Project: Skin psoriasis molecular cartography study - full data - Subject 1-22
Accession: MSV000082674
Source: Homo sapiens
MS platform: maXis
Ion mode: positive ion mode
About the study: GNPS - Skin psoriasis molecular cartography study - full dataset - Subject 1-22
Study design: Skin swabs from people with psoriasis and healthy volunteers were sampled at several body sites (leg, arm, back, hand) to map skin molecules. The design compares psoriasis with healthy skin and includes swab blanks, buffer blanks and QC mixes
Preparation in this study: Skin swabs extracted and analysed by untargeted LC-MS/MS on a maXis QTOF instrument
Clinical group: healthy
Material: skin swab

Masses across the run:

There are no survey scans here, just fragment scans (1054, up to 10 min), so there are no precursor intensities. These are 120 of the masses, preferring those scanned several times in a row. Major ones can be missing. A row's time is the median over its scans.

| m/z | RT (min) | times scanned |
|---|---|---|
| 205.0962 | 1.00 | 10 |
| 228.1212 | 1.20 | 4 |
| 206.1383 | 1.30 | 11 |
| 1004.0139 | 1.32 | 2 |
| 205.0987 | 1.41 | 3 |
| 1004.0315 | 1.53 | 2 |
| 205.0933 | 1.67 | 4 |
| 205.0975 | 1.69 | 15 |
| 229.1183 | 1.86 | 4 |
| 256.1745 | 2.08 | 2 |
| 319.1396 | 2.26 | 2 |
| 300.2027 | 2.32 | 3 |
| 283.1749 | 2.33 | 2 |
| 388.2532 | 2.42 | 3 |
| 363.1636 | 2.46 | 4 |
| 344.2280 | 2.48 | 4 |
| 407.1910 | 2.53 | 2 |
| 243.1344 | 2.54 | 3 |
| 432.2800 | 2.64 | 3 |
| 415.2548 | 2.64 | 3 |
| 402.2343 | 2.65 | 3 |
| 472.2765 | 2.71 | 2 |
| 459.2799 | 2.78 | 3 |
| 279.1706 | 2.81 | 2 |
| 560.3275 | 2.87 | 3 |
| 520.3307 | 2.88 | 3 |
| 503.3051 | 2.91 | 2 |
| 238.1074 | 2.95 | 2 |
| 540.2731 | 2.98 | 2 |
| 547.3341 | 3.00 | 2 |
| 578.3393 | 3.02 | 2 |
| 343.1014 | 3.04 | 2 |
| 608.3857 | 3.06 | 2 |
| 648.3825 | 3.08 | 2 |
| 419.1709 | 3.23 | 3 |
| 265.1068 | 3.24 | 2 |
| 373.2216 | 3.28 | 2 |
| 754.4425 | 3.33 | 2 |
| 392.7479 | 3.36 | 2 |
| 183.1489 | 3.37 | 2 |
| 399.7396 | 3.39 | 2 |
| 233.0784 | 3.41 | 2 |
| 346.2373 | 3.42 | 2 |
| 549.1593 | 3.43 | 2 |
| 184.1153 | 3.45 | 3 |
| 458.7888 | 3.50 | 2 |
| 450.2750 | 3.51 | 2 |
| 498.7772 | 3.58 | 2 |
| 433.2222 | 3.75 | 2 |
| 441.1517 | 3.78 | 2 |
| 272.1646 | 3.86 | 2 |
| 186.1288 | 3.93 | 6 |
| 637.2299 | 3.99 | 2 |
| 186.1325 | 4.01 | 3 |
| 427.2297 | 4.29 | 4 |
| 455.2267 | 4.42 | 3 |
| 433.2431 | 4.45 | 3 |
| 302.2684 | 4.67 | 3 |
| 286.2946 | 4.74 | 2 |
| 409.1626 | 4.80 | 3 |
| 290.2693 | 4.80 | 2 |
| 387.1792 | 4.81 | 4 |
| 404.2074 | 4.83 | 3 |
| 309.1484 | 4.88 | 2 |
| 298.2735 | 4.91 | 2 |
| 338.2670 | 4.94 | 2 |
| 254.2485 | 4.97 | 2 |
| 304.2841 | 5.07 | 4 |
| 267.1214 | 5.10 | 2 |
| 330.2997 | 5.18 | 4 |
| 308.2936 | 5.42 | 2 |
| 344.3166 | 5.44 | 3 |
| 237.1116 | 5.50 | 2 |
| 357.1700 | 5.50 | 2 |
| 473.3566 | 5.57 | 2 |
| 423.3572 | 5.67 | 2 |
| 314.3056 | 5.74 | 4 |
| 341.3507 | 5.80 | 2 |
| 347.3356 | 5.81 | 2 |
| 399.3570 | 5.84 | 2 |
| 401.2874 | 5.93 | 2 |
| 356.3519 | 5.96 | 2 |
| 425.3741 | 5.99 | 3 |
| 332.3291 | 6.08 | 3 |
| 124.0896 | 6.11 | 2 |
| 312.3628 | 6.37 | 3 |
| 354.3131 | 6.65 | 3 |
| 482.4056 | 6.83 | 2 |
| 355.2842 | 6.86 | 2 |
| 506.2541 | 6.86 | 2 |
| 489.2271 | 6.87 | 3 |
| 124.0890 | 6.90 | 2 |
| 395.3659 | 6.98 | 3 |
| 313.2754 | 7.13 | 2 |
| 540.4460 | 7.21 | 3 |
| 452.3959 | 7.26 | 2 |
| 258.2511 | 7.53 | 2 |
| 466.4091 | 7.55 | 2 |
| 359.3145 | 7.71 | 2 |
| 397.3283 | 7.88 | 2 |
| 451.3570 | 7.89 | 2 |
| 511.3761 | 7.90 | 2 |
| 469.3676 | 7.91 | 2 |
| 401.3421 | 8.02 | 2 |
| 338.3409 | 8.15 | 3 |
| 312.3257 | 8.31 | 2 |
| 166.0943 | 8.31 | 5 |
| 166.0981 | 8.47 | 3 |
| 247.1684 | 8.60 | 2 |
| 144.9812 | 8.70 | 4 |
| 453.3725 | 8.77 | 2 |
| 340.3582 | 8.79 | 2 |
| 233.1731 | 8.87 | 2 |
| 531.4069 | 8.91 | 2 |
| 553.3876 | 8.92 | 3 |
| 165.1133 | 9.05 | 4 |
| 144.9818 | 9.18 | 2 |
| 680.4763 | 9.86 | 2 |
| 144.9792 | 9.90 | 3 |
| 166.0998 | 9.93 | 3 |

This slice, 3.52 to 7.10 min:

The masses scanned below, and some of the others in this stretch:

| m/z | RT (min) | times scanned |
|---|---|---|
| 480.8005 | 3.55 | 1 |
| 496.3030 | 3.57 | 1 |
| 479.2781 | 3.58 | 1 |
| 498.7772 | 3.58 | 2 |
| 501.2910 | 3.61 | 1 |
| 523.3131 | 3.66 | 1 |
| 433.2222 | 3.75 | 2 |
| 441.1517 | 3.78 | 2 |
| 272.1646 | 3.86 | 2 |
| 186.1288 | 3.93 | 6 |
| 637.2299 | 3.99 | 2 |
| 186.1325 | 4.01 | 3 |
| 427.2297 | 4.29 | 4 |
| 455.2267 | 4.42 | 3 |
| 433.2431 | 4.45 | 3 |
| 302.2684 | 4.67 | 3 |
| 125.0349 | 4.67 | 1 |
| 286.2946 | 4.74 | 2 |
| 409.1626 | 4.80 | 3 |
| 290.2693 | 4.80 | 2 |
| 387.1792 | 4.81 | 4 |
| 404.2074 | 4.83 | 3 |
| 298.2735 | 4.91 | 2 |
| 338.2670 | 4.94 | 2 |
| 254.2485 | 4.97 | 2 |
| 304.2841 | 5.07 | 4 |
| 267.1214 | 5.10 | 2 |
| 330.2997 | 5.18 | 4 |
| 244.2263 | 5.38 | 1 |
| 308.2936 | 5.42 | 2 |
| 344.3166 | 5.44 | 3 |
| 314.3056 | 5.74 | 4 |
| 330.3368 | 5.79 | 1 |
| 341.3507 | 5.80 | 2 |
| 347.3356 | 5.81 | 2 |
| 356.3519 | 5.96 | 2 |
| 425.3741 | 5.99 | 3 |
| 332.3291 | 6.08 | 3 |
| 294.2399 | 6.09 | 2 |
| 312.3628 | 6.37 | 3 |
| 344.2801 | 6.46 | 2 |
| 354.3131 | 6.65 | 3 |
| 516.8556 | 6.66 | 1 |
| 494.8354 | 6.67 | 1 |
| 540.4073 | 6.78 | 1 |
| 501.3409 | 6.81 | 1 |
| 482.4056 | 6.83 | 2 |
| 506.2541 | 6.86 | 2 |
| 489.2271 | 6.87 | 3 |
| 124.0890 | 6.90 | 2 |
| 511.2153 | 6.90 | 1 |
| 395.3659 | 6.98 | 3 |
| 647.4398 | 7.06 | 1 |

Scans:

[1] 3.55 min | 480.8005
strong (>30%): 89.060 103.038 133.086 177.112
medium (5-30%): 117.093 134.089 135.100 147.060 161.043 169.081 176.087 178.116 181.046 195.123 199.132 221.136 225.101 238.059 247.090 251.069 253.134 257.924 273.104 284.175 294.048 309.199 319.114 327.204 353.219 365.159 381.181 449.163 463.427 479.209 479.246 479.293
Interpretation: Small ions: 135.100 C6H15O3+, 103.038 C4H7O3+, 89.060 C4H9O2+.

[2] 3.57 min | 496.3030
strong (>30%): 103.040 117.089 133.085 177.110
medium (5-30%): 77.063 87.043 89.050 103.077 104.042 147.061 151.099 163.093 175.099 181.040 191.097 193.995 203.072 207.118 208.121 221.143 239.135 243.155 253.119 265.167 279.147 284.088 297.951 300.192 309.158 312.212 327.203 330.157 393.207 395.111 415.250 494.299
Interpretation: Small ions: 103.040 C4H7O3+, 87.043 C4H7O2+.

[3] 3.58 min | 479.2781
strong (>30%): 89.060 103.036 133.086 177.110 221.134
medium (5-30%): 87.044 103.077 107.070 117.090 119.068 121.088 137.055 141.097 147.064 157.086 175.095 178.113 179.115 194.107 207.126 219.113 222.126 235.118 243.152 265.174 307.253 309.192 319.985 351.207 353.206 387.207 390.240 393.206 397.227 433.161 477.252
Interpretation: Small ions: 107.070 C4H11O3+, 89.060 C4H9O2+, 87.044 C4H7O2+.

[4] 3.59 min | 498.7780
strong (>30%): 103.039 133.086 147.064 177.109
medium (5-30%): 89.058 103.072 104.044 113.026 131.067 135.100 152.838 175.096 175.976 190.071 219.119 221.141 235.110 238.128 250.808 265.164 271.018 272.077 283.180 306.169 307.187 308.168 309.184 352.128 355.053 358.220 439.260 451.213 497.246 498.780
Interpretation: Small ions: 135.100 C6H15O3+, 133.086 C6H13O3+, 103.039 C4H7O3+.

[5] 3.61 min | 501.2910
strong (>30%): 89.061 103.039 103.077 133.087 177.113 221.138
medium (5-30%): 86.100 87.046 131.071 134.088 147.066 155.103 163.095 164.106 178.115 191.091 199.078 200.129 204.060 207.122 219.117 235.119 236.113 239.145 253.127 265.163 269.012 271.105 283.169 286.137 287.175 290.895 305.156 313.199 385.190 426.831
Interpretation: Small ions: 103.039 C4H7O3+, 89.061 C4H9O2+.

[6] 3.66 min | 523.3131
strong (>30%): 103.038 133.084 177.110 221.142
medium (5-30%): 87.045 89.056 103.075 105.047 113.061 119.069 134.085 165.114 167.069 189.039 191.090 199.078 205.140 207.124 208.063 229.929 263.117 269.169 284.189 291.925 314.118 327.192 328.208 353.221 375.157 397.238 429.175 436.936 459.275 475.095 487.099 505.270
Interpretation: Small ions: 113.061 C6H9O2+, 103.038 C4H7O3+, 87.045 C4H7O2+.

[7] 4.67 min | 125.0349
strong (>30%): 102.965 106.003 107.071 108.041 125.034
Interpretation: Best ion formula, uncertain: C5H5N2O2+.

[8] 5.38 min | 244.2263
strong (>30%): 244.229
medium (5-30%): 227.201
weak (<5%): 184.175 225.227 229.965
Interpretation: Ion formula C14H30NO2+; adduct and structure open. Estimated probability 0.99.
Peak formulas, by exact mass: 227.201 C14H27O2+ (loss of NH3); 244.229 C14H30NO2+ precursor

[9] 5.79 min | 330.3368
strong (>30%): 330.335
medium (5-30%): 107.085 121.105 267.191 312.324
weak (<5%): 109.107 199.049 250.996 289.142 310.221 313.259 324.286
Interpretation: Best ion formula, uncertain: C20H44NO2+.

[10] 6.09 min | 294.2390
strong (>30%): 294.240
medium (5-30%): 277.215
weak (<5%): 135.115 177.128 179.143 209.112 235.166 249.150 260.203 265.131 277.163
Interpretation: Ion formula C16H33NNaO2+; adduct and structure open. This ion alone may not settle the call. Estimated probability 0.93.
Peak formulas, by exact mass: 235.166 C13H24NaO2+ (loss of C3H9N); 277.215 C16H30NaO2+ (loss of NH3); 294.240 C16H33NNaO2+ precursor

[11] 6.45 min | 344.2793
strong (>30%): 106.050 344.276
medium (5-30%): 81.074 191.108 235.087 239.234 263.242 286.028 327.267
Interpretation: Ion formula C19H38NO4+; adduct and structure open. Estimated probability 0.99. Likely class: Carboxylic acids and derivatives.
Peak formulas, by exact mass: 106.050 C3H8NO3+; 344.276 C19H38NO4+ precursor

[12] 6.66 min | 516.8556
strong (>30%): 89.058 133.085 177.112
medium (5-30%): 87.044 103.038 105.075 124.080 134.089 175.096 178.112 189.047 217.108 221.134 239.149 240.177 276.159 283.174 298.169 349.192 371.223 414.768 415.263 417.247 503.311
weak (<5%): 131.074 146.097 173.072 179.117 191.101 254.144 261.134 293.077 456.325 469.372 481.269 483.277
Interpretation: Small ions: 103.038 C4H7O3+, 87.044 C4H7O2+.

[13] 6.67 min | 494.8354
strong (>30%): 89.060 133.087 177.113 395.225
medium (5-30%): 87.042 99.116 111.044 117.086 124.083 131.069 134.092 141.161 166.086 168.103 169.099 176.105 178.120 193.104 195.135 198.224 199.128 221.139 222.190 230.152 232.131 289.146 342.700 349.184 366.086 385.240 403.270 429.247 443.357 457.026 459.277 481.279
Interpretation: Small ions: 99.116 C7H15+, 89.060 C4H9O2+.

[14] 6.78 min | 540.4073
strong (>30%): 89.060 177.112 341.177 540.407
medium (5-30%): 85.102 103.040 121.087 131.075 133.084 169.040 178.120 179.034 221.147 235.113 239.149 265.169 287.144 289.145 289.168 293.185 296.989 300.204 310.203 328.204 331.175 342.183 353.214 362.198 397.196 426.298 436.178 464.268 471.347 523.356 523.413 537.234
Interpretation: Best ion formula, uncertain: C27H58NO9+. This spectrum alone may not be enough to confirm it.

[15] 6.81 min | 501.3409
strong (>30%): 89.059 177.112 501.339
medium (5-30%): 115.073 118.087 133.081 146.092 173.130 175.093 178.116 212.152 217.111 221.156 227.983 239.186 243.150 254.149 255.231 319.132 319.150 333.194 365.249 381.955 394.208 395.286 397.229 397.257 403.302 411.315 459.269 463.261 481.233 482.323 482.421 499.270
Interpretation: Small ions: 118.087 C5H12NO2+, 89.059 C4H9O2+.

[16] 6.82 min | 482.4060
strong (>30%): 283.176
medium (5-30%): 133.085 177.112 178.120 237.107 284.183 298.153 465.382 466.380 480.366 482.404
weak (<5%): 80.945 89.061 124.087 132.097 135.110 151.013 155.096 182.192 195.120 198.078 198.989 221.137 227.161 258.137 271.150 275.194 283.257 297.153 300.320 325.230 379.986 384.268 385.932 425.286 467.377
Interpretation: Likely formula C25H52O7 ([M+NH4]+, ion C25H56NO7+). Estimated probability 0.92.
Peak formulas, by exact mass: 283.176 C12H27O7+; 465.382 C25H53O7+ (loss of NH3); 482.404 C25H56NO7+ precursor

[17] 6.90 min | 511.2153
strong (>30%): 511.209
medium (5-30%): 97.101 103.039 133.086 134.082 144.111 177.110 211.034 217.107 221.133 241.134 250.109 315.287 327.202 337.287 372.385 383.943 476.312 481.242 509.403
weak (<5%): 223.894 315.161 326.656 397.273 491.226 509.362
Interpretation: Small ions: 103.039 C4H7O3+, 97.101 C7H13+.

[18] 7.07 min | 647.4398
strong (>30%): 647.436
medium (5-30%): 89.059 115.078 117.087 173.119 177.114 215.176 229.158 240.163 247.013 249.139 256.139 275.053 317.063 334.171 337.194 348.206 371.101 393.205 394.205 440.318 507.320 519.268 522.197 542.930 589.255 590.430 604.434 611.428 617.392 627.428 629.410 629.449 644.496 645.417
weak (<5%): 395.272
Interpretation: Precursor loses HNCO to 604.434. Small ions: 89.059 C4H9O2+.

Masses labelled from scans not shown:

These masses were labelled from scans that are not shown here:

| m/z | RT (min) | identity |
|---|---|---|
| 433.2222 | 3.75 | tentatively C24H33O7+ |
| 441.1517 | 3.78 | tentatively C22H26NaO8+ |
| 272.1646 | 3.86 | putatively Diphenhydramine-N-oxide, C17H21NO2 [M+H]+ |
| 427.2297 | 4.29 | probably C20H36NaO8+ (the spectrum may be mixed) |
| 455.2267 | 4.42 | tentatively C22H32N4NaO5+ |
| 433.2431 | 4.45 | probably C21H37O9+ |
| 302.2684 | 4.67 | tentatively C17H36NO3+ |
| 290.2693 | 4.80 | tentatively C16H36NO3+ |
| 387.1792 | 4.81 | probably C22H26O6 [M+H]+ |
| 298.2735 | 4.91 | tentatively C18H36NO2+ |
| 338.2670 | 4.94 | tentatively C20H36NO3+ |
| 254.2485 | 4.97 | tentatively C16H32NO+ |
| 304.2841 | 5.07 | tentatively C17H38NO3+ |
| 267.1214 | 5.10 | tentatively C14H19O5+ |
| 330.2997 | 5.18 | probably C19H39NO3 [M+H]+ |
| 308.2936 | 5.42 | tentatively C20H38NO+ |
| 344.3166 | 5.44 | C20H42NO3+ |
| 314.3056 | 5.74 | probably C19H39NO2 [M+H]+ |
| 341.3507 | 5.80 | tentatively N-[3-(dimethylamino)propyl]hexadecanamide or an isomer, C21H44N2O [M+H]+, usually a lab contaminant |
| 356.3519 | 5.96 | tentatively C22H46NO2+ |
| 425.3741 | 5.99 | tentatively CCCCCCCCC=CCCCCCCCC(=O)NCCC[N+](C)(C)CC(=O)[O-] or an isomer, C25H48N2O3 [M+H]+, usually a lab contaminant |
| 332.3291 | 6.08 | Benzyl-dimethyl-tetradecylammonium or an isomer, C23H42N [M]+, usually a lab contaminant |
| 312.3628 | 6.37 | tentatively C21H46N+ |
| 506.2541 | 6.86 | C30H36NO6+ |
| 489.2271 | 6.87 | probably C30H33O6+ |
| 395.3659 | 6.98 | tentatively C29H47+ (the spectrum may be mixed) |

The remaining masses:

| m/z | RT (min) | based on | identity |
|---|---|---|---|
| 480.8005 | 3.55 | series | probably an ethoxylated polymer, one of a series 44.026 Da apart in neutral mass |
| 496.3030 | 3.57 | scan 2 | unknown |
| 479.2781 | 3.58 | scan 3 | unknown |
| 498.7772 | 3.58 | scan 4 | unknown |
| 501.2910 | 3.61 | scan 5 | unknown |
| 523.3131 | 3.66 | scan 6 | unknown |
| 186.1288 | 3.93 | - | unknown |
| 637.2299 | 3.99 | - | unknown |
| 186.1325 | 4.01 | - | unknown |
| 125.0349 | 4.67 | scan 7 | tentatively C5H5N2O2+ |
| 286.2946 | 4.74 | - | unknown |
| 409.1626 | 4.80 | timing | probably [M+Na]+ of the molecule that gives 387.1792 (C22H26O6) |
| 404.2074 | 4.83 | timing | probably [M+NH4]+ of the molecule that gives 387.1792 (C22H26O6) |
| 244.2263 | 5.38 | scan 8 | C14H30NO2+ |
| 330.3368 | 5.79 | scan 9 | tentatively C20H44NO2+ |
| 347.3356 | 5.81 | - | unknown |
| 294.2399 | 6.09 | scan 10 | probably C16H33NNaO2+ |
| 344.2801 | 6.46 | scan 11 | C19H38NO4+ |
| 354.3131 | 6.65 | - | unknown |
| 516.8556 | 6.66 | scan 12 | unknown |
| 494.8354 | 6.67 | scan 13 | unknown |
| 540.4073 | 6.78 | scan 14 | tentatively C27H58NO9+ |
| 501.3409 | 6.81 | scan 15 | unknown |
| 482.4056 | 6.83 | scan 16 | probably C25H52O7 [M+NH4]+, in a PEG-type series, so probably a contaminant |
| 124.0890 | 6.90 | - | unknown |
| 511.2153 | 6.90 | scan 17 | unknown |
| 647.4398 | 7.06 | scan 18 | unknown |

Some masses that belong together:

- At 4.81 min, 3 masses probably come from one molecule, C22H26O6: 387.1792 [M+H]+, 409.1626 [M+Na]+ and 404.2074 [M+NH4]+.